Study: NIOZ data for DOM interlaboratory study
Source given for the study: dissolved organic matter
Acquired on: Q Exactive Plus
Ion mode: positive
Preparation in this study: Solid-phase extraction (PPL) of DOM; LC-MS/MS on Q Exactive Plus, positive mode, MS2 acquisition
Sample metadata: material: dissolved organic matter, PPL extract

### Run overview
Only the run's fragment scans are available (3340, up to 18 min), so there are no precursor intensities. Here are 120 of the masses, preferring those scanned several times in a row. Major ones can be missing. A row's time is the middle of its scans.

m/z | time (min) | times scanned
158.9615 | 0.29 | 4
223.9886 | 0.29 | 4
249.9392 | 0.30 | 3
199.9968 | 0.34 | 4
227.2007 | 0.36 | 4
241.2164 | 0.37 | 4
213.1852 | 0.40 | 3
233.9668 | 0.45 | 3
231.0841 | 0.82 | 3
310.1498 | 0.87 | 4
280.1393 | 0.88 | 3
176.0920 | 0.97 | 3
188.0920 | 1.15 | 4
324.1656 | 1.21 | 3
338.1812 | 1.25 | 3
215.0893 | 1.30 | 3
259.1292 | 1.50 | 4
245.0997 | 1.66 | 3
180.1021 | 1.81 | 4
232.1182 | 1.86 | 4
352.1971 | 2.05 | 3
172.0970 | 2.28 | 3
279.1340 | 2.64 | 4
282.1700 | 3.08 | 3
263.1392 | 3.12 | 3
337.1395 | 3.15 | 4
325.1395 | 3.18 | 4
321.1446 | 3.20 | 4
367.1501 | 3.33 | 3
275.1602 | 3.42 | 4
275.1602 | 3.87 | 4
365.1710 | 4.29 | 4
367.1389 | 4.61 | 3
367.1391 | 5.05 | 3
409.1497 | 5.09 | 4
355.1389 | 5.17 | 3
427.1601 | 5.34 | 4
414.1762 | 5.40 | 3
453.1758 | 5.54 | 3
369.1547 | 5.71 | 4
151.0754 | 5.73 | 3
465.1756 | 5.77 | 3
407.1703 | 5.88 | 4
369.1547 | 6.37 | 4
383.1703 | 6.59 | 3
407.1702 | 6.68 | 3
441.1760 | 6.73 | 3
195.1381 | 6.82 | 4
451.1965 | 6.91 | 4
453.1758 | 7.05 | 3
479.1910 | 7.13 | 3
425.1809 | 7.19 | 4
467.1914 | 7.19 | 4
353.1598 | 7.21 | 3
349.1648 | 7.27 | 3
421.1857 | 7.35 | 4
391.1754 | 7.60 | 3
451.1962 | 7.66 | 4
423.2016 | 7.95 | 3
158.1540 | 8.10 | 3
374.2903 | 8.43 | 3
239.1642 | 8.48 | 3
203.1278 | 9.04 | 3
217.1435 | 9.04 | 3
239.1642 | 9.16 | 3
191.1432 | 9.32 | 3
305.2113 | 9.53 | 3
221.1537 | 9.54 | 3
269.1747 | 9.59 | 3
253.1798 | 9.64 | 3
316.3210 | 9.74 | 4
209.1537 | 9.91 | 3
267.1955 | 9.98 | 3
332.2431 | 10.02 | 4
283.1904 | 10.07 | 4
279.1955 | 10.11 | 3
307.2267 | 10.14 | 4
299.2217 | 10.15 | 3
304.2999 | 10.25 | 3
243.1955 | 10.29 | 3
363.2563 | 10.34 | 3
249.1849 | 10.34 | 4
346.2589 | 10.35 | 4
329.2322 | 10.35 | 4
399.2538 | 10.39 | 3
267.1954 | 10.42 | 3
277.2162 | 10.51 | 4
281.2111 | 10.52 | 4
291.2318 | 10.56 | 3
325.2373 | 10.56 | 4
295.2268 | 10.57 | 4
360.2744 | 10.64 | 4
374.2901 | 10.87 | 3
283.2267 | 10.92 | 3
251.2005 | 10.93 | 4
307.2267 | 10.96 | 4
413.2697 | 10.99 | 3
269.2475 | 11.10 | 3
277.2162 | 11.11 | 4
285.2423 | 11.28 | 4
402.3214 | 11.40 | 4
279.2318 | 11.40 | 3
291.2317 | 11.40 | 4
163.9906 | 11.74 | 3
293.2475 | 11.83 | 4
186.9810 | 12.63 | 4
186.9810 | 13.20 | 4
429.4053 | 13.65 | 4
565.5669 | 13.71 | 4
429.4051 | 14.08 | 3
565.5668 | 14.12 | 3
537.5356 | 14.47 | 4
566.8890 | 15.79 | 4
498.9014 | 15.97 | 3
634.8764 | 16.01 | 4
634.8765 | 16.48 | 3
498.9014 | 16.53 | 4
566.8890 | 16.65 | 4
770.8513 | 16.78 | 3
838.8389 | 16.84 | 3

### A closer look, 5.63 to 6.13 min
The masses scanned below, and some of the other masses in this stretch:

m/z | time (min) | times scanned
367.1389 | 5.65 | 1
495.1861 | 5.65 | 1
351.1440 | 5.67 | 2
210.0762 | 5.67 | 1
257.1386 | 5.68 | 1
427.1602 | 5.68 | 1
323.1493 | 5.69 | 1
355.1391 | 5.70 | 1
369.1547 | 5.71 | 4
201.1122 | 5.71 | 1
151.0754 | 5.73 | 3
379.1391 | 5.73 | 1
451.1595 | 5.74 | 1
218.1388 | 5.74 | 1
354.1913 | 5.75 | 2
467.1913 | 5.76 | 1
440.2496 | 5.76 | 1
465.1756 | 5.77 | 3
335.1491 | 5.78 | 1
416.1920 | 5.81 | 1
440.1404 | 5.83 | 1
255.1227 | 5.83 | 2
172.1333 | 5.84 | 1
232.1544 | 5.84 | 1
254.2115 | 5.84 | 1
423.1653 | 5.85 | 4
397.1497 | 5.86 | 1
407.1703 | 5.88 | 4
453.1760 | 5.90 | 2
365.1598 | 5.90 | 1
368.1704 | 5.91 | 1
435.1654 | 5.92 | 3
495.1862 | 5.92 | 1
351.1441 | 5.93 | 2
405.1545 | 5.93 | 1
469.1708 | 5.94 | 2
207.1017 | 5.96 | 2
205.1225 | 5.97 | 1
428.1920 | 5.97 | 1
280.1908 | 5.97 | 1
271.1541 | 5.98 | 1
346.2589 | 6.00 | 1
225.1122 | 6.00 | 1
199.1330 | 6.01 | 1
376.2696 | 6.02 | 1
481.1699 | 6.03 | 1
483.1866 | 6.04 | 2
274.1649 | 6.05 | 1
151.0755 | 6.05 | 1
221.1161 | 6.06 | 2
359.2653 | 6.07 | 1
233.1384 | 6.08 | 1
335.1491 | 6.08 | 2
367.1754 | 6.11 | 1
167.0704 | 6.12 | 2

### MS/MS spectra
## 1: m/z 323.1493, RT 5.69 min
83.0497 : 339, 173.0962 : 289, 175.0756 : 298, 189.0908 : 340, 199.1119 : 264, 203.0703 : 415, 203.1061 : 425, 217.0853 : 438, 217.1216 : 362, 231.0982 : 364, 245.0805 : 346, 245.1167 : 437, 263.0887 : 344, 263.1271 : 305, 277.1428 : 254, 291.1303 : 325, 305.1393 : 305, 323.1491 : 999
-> Ion C17H23O6+, likely [M+H]+ of C17H22O6; structure open. This scan alone may not settle the call. (p = 0.84).
Peak formulas, by exact mass: 83.0497 C5H7O+ | 173.0962 C12H13O+ | 175.0756 C11H11O2+ | 189.0908 C12H13O2+ | 199.1119 C14H15O+ | 203.0703 C12H11O3+ | 305.1393 C17H21O5+ | 323.1491 C17H23O6+ precursor

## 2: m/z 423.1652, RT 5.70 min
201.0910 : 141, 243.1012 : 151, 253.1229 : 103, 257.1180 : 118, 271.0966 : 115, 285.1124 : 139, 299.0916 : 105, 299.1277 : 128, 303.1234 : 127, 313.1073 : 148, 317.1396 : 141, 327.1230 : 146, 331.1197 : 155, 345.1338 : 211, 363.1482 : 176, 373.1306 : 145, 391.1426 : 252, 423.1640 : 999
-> Tentative composition C21H27O9+. (p = 0.84).
Peak formulas, by exact mass: 201.0910 C13H13O2+ | 253.1229 C17H17O2+ | 257.1180 C16H17O3+ | 271.0966 C16H15O4+ | 285.1124 C17H17O4+ | 299.1277 C18H19O4+ | 303.1234 C17H19O5+ | 313.1073 C18H17O5+ | 317.1396 C18H21O5+ | 327.1230 C19H19O5+ | 331.1197 C18H19O6+ | 345.1338 C19H21O6+ | 423.1640 C21H27O9+ precursor

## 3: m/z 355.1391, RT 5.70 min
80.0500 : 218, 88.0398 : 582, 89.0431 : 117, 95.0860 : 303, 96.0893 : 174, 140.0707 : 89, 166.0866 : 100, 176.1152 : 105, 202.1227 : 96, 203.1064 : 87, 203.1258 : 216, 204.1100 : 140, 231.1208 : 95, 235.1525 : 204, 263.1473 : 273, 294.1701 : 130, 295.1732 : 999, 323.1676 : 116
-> Ion formula C17H23O8+; adduct and structure open. This scan alone may not settle the call.

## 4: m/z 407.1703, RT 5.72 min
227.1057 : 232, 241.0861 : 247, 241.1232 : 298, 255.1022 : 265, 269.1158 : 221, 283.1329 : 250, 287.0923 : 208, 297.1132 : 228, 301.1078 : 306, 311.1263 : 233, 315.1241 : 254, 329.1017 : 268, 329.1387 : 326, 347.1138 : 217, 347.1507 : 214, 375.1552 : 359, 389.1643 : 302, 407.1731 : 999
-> Ion C21H27O8+, likely [M+H]+ of C21H26O8; structure open. (p = 0.83). Class: Prenol lipids.
Chance of each structure for C21H26O8 [M+H]+: Ailantinol A, COC(=O)C(C)C1CC(=O)OC2CC3C(C)=CC(=O)C(O)C3(C)C3C(=O)OCC213, p=0.44 | COC(=O)CC1C(C)C(=O)OC2CC3C(C)=CC(=O)C(O)C3(C)C3C(=O)OCC213, p=0.12 | not listed, p=0.44
Peak formulas, by exact mass: 241.0861 C15H13O3+ | 241.1232 C16H17O2+ | 255.1022 C16H15O3+ | 283.1329 C18H19O3+ | 287.0923 C16H15O5+ | 297.1132 C18H17O4+ | 301.1078 C17H17O5+ | 315.1241 C18H19O5+ | 329.1387 C19H21O5+ | 347.1138 C18H19O7+ | 347.1507 C19H23O6+ | 407.1731 C21H27O8+ precursor

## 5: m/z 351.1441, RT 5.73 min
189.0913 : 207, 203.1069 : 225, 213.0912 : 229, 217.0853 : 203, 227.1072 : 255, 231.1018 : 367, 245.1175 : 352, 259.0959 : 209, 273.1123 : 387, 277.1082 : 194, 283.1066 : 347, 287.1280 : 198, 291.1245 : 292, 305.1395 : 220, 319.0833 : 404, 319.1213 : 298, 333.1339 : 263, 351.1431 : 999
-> Ion C18H23O7+, likely [M+H]+ of C18H22O7; structure open. (p = 0.79).
Peak formulas, by exact mass: 189.0913 C12H13O2+ | 203.1069 C13H15O2+ | 213.0912 C14H13O2+ | 227.1072 C15H15O2+ | 231.1018 C14H15O3+ | 245.1175 C15H17O3+ | 273.1123 C16H17O4+ | 277.1082 C15H17O5+ | 287.1280 C17H19O4+ | 291.1245 C16H19O5+ | 305.1395 C17H21O5+ | 333.1339 C18H21O6+ | 351.1431 C18H23O7+ precursor

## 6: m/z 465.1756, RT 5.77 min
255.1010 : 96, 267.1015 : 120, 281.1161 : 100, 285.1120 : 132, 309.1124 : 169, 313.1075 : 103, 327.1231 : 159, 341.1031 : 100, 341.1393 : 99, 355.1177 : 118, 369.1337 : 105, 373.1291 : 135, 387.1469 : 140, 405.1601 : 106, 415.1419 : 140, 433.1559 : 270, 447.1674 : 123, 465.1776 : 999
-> Ion formula C23H29O10+; adduct and structure open. (p = 0.91).
Peak formulas, by exact mass: 267.1015 C17H15O3+ | 285.1120 C17H17O4+ | 313.1075 C18H17O5+ | 327.1231 C19H19O5+ | 341.1393 C20H21O5+ | 355.1177 C20H19O6+ | 369.1337 C21H21O6+ | 373.1291 C20H21O7+ | 447.1674 C23H27O9+ | 465.1776 C23H29O10+ precursor

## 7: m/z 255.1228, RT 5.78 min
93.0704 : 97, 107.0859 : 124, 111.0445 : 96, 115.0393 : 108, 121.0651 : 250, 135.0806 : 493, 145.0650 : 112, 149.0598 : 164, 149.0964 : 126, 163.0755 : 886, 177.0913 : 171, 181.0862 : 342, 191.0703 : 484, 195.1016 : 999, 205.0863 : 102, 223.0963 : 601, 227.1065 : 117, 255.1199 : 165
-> Ion C13H19O5+, likely [M+H]+ of C13H18O5; structure open. (p = 0.87).
Peak formulas, by exact mass: 93.0704 C7H9+ | 107.0859 C8H11+ | 111.0445 C6H7O2+ | 115.0393 C5H7O3+ | 121.0651 C8H9O+ | 135.0806 C9H11O+ | 145.0650 C10H9O+ | 149.0598 C9H9O2+ | 149.0964 C10H13O+ | 163.0755 C10H11O2+ | 177.0913 C11H13O2+ | 181.0862 C10H13O3+ | 191.0703 C11H11O3+ | 195.1016 C11H15O3+ | 205.0863 C12H13O3+ | 223.0963 C12H15O4+

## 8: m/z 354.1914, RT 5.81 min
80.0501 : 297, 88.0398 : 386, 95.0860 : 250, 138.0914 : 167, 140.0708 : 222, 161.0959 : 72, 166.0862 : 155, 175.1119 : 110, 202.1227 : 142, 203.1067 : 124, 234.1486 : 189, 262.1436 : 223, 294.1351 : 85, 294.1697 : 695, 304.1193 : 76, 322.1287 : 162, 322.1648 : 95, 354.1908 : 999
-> Ion C18H28NO6+, likely [M+H]+ of C18H27NO6; structure open. (p = 0.94).
Chance of each structure for C18H27NO6 [M+H]+: COC(=O)CC1C(C(C)=CC=CC(C)C(=O)OC)CNC1C(=O)OC (in silico), p=0.14 | not listed, p=0.86
Peak formulas, by exact mass: 80.0501 C5H6N+ | 88.0398 C3H6NO2+ | 95.0860 C7H11+ | 138.0914 C8H12NO+ | 140.0708 C7H10NO2+ | 161.0959 C11H13O+ | 166.0862 C9H12NO2+ | 175.1119 C12H15O+ | 202.1227 C13H16NO+ | 203.1067 C13H15O2+ | 234.1486 C14H20NO2+ | 262.1436 C15H20NO3+ | 294.1351 C15H20NO5+ | 322.1648 C17H24NO5+ | 354.1908 C18H28NO6+ precursor

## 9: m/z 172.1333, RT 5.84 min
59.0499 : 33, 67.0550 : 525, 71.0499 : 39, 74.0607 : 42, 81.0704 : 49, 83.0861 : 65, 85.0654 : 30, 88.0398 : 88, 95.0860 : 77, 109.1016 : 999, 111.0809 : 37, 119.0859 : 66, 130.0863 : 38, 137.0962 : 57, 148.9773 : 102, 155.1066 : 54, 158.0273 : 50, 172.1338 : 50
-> Ion formula C9H18NO2+; adduct and structure open. This scan alone may not settle the call. (p = 0.98).
Peak formulas, by exact mass: 67.0550 C5H7+ | 81.0704 C6H9+ | 83.0861 C6H11+ | 95.0860 C7H11+ | 109.1016 C8H13+ | 119.0859 C9H11+ | 137.0962 C9H13O+ | 155.1066 C9H15O2+ | 172.1338 C9H18NO2+ precursor

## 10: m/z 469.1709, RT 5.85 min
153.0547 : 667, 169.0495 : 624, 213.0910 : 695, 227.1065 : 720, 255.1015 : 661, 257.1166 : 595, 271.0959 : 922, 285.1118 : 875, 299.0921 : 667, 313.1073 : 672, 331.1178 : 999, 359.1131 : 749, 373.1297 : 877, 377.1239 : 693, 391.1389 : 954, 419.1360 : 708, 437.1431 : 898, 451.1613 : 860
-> Tentative composition C22H29O11+. (p = 0.89).
Peak formulas, by exact mass: 153.0547 C8H9O3+ | 169.0495 C8H9O4+ | 213.0910 C14H13O2+ | 227.1065 C15H15O2+ | 255.1015 C16H15O3+ | 331.1178 C18H19O6+ | 359.1131 C19H19O7+ | 373.1297 C20H21O7+ | 377.1239 C19H21O8+ | 391.1389 C20H23O8+ | 419.1360 C21H23O9+ | 451.1613 C22H27O10+

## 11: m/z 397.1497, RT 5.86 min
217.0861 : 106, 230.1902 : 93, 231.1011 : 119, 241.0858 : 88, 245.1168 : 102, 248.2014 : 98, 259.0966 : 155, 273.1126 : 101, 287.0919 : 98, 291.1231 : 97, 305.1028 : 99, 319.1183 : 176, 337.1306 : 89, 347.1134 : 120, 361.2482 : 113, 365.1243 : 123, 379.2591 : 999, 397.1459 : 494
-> Ion C19H25O9+, likely [M+H]+ of C19H24O9; structure open.

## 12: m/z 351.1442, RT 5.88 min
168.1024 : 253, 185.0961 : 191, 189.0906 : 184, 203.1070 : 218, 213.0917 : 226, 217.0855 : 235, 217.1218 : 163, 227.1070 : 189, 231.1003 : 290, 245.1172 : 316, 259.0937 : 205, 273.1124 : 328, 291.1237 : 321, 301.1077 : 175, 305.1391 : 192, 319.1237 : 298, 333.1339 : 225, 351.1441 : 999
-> Ion C18H23O7+, likely [M+H]+ of C18H22O7; structure open. (p = 0.89).
Peak formulas, by exact mass: 185.0961 C13H13O+ | 189.0906 C12H13O2+ | 203.1070 C13H15O2+ | 213.0917 C14H13O2+ | 227.1070 C15H15O2+ | 245.1172 C15H17O3+ | 273.1124 C16H17O4+ | 291.1237 C16H19O5+ | 301.1077 C17H17O5+ | 305.1391 C17H21O5+ | 333.1339 C18H21O6+ | 351.1441 C18H23O7+ precursor

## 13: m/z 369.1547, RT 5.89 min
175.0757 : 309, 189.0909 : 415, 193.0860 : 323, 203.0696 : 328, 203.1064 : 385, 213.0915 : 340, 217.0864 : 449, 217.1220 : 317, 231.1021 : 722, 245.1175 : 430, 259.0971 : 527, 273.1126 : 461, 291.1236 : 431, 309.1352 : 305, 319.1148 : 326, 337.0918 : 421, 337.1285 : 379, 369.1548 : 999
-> Ion C18H25O8+, likely [M+H]+ of C18H24O8; structure open. (p = 0.84).
Peak formulas, by exact mass: 175.0757 C11H11O2+ | 189.0909 C12H13O2+ | 193.0860 C11H13O3+ | 203.1064 C13H15O2+ | 217.0864 C13H13O3+ | 217.1220 C14H17O2+ | 231.1021 C14H15O3+ | 245.1175 C15H17O3+ | 259.0971 C15H15O4+ | 273.1126 C16H17O4+ | 291.1236 C16H19O5+ | 309.1352 C16H21O6+ | 337.1285 C17H21O7+ | 369.1548 C18H25O8+ precursor

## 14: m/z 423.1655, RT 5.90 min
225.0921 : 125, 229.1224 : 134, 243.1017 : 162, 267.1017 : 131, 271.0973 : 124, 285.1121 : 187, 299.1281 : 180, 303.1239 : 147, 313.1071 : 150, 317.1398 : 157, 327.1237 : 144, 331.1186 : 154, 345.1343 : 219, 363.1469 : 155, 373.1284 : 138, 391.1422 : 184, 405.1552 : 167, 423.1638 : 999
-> Ion C21H27O9+, likely [M+H]+ of C21H26O9; structure open. (p = 0.84).
Peak formulas, by exact mass: 225.0921 C15H13O2+ | 229.1224 C15H17O2+ | 243.1017 C15H15O3+ | 271.0973 C16H15O4+ | 285.1121 C17H17O4+ | 299.1281 C18H19O4+ | 303.1239 C17H19O5+ | 313.1071 C18H17O5+ | 317.1398 C18H21O5+ | 327.1237 C19H19O5+ | 331.1186 C18H19O6+ | 345.1343 C19H21O6+ | 373.1284 C20H21O7+ | 405.1552 C21H25O8+ | 423.1638 C21H27O9+ precursor

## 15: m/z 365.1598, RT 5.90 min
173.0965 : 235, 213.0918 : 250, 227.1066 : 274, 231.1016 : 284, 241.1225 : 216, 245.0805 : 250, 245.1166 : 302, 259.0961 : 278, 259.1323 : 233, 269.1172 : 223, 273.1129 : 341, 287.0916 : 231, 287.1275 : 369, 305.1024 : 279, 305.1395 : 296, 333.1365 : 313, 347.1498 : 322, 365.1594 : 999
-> Ion C19H25O7+, likely [M+H]+ of C19H24O7; structure open. (p = 0.92).
Peak formulas, by exact mass: 173.0965 C12H13O+ | 213.0918 C14H13O2+ | 227.1066 C15H15O2+ | 231.1016 C14H15O3+ | 241.1225 C16H17O2+ | 269.1172 C17H17O3+ | 273.1129 C16H17O4+ | 287.0916 C16H15O5+ | 305.1024 C16H17O6+ | 305.1395 C17H21O5+ | 347.1498 C19H23O6+ | 365.1594 C19H25O7+ precursor

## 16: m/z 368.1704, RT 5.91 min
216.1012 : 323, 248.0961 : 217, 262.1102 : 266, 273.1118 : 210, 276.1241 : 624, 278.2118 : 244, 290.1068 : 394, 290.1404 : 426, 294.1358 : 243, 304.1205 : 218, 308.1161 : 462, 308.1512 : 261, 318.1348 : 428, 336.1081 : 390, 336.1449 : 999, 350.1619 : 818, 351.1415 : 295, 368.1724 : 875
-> Tentative composition C18H26NO7+. (p = 0.83).
Peak formulas, by exact mass: 276.1241 C15H18NO4+ | 290.1404 C16H20NO4+ | 318.1348 C17H20NO5+ | 336.1449 C17H22NO6+ | 350.1619 C18H24NO6+ | 368.1724 C18H26NO7+ precursor

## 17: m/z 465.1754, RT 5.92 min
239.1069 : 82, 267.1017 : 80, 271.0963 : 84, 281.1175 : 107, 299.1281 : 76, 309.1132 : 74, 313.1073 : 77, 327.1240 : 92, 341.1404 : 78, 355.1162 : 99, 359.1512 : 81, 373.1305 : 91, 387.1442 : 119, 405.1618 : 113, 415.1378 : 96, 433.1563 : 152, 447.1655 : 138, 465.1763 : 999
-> Ion C23H29O10+, likely [M+H]+ of C23H28O10; structure open. (p = 0.84).
Peak formulas, by exact mass: 239.1069 C16H15O2+ | 267.1017 C17H15O3+ | 271.0963 C16H15O4+ | 281.1175 C18H17O3+ | 299.1281 C18H19O4+ | 313.1073 C18H17O5+ | 327.1240 C19H19O5+ | 341.1404 C20H21O5+ | 387.1442 C21H23O7+ | 447.1655 C23H27O9+ | 465.1763 C23H29O10+ precursor

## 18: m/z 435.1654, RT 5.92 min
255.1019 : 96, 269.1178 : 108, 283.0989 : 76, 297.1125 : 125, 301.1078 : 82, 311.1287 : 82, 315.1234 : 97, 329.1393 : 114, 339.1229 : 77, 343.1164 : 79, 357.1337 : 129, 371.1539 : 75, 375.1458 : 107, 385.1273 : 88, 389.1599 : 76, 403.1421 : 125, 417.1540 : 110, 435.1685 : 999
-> Ion C22H27O9+, likely [M+H]+ of C22H26O9; structure open. (p = 0.79).
Peak formulas, by exact mass: 255.1019 C16H15O3+ | 269.1178 C17H17O3+ | 297.1125 C18H17O4+ | 301.1078 C17H17O5+ | 311.1287 C19H19O4+ | 315.1234 C18H19O5+ | 329.1393 C19H21O5+ | 339.1229 C20H19O5+ | 357.1337 C20H21O6+ | 375.1458 C20H23O7+ | 389.1599 C21H25O7+ | 435.1685 C22H27O9+ precursor

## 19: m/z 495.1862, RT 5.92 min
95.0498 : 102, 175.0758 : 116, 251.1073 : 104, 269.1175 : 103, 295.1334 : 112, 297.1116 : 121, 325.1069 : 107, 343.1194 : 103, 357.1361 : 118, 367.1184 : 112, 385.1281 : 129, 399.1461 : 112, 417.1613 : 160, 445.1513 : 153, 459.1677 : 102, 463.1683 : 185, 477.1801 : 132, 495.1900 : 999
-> Tentative composition C24H31O11+. (p = 0.84).
Peak formulas, by exact mass: 95.0498 C6H7O+ | 175.0758 C11H11O2+ | 251.1073 C17H15O2+ | 269.1175 C17H17O3+ | 295.1334 C19H19O3+ | 343.1194 C19H19O6+ | 367.1184 C21H19O6+ | 385.1281 C21H21O7+ | 399.1461 C22H23O7+ | 445.1513 C23H25O9+ | 459.1677 C24H27O9+ | 495.1900 C24H31O11+ precursor

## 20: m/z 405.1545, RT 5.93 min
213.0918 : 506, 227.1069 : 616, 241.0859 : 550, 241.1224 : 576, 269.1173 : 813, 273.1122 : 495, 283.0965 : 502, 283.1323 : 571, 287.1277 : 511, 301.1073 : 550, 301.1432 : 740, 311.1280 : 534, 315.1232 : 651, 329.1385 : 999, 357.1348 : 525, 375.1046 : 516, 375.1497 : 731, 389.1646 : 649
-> Tentative composition C21H25O8+. Another ion of the same compound would help confirm this. (p = 0.79).
Peak formulas, by exact mass: 213.0918 C14H13O2+ | 227.1069 C15H15O2+ | 241.0859 C15H13O3+ | 241.1224 C16H17O2+ | 269.1173 C17H17O3+ | 273.1122 C16H17O4+ | 283.0965 C17H15O4+ | 287.1277 C17H19O4+ | 301.1073 C17H17O5+ | 311.1280 C19H19O4+ | 315.1232 C18H19O5+ | 329.1385 C19H21O5+ | 357.1348 C20H21O6+

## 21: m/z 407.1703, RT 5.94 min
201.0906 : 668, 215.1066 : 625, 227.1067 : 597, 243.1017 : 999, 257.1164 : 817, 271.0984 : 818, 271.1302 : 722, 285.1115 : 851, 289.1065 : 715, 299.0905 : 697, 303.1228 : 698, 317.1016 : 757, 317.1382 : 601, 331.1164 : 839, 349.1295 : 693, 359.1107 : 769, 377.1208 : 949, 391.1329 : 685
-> Tentative composition C21H27O8+.

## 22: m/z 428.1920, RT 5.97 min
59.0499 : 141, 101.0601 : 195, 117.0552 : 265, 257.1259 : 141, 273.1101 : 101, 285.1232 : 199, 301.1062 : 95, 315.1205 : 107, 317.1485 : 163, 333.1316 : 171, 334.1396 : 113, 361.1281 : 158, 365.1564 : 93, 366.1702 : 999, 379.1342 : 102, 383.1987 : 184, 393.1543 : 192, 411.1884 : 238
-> Tentative composition C20H30NO9+.

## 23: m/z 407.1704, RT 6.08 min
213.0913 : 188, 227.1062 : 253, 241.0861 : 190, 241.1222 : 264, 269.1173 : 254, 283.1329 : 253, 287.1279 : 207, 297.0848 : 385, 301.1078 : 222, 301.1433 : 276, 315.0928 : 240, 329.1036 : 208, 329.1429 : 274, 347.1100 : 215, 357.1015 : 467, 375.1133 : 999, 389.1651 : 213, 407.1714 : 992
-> Ion C21H27O8+, likely [M+H]+ of C21H26O8; structure open.

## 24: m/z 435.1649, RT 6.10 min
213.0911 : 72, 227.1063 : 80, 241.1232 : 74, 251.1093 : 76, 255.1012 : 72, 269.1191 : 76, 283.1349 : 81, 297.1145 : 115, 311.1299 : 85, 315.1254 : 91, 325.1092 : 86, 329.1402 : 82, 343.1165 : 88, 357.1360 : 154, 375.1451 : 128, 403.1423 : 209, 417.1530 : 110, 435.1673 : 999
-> Ion C22H27O9+, likely [M+H]+ of C22H26O9; structure open.

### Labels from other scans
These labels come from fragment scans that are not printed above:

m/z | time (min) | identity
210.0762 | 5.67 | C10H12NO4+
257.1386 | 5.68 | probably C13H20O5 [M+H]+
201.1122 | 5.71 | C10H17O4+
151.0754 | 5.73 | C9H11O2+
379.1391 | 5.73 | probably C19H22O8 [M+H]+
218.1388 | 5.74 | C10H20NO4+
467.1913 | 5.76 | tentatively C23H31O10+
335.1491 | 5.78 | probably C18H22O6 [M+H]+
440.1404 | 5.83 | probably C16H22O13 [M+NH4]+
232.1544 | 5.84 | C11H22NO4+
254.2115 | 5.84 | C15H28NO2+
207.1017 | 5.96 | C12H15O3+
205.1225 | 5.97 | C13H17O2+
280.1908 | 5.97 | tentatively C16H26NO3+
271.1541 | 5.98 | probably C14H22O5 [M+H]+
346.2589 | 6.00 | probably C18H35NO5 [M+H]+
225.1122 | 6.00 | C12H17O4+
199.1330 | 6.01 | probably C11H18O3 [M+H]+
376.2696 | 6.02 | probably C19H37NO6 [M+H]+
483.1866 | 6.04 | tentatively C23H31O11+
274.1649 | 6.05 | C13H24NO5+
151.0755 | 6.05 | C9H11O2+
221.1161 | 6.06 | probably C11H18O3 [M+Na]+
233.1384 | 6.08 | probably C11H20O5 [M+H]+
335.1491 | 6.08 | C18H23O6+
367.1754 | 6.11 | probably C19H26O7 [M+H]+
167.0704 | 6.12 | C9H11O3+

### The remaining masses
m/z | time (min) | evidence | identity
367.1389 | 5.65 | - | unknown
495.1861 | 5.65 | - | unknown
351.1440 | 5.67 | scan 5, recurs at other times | probably C18H22O7 [M+H]+ (perhaps background, or a peak's tail)
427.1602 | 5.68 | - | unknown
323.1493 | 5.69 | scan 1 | probably C17H22O6 [M+H]+
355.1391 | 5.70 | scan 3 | probably C17H23O8+
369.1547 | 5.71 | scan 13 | probably C18H24O8 [M+H]+
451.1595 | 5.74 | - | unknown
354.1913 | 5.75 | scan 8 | probably C18H27NO6 [M+H]+
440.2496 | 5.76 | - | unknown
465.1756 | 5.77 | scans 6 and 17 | probably C23H28O10 [M+H]+
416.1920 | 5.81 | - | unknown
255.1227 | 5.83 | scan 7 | probably C13H18O5 [M+H]+
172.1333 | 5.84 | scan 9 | probably C9H18NO2+
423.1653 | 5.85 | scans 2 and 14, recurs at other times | probably C21H26O9 [M+H]+ (perhaps background, or a peak's tail)
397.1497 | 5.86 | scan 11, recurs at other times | probably C19H24O9 [M+H]+ (perhaps background, or a peak's tail)
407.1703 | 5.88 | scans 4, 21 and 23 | probably C21H26O8 [M+H]+
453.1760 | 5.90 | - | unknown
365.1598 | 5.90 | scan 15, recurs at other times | probably C19H24O7 [M+H]+ (perhaps background, or a peak's tail)
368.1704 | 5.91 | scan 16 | tentatively C18H26NO7+
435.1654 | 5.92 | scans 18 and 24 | probably C22H26O9 [M+H]+
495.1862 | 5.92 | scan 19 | tentatively C24H31O11+
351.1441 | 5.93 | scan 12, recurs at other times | probably C18H22O7 [M+H]+ (perhaps background, or a peak's tail)
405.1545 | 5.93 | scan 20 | tentatively C21H25O8+
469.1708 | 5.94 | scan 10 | tentatively C22H29O11+
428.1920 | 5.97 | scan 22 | tentatively C20H30NO9+
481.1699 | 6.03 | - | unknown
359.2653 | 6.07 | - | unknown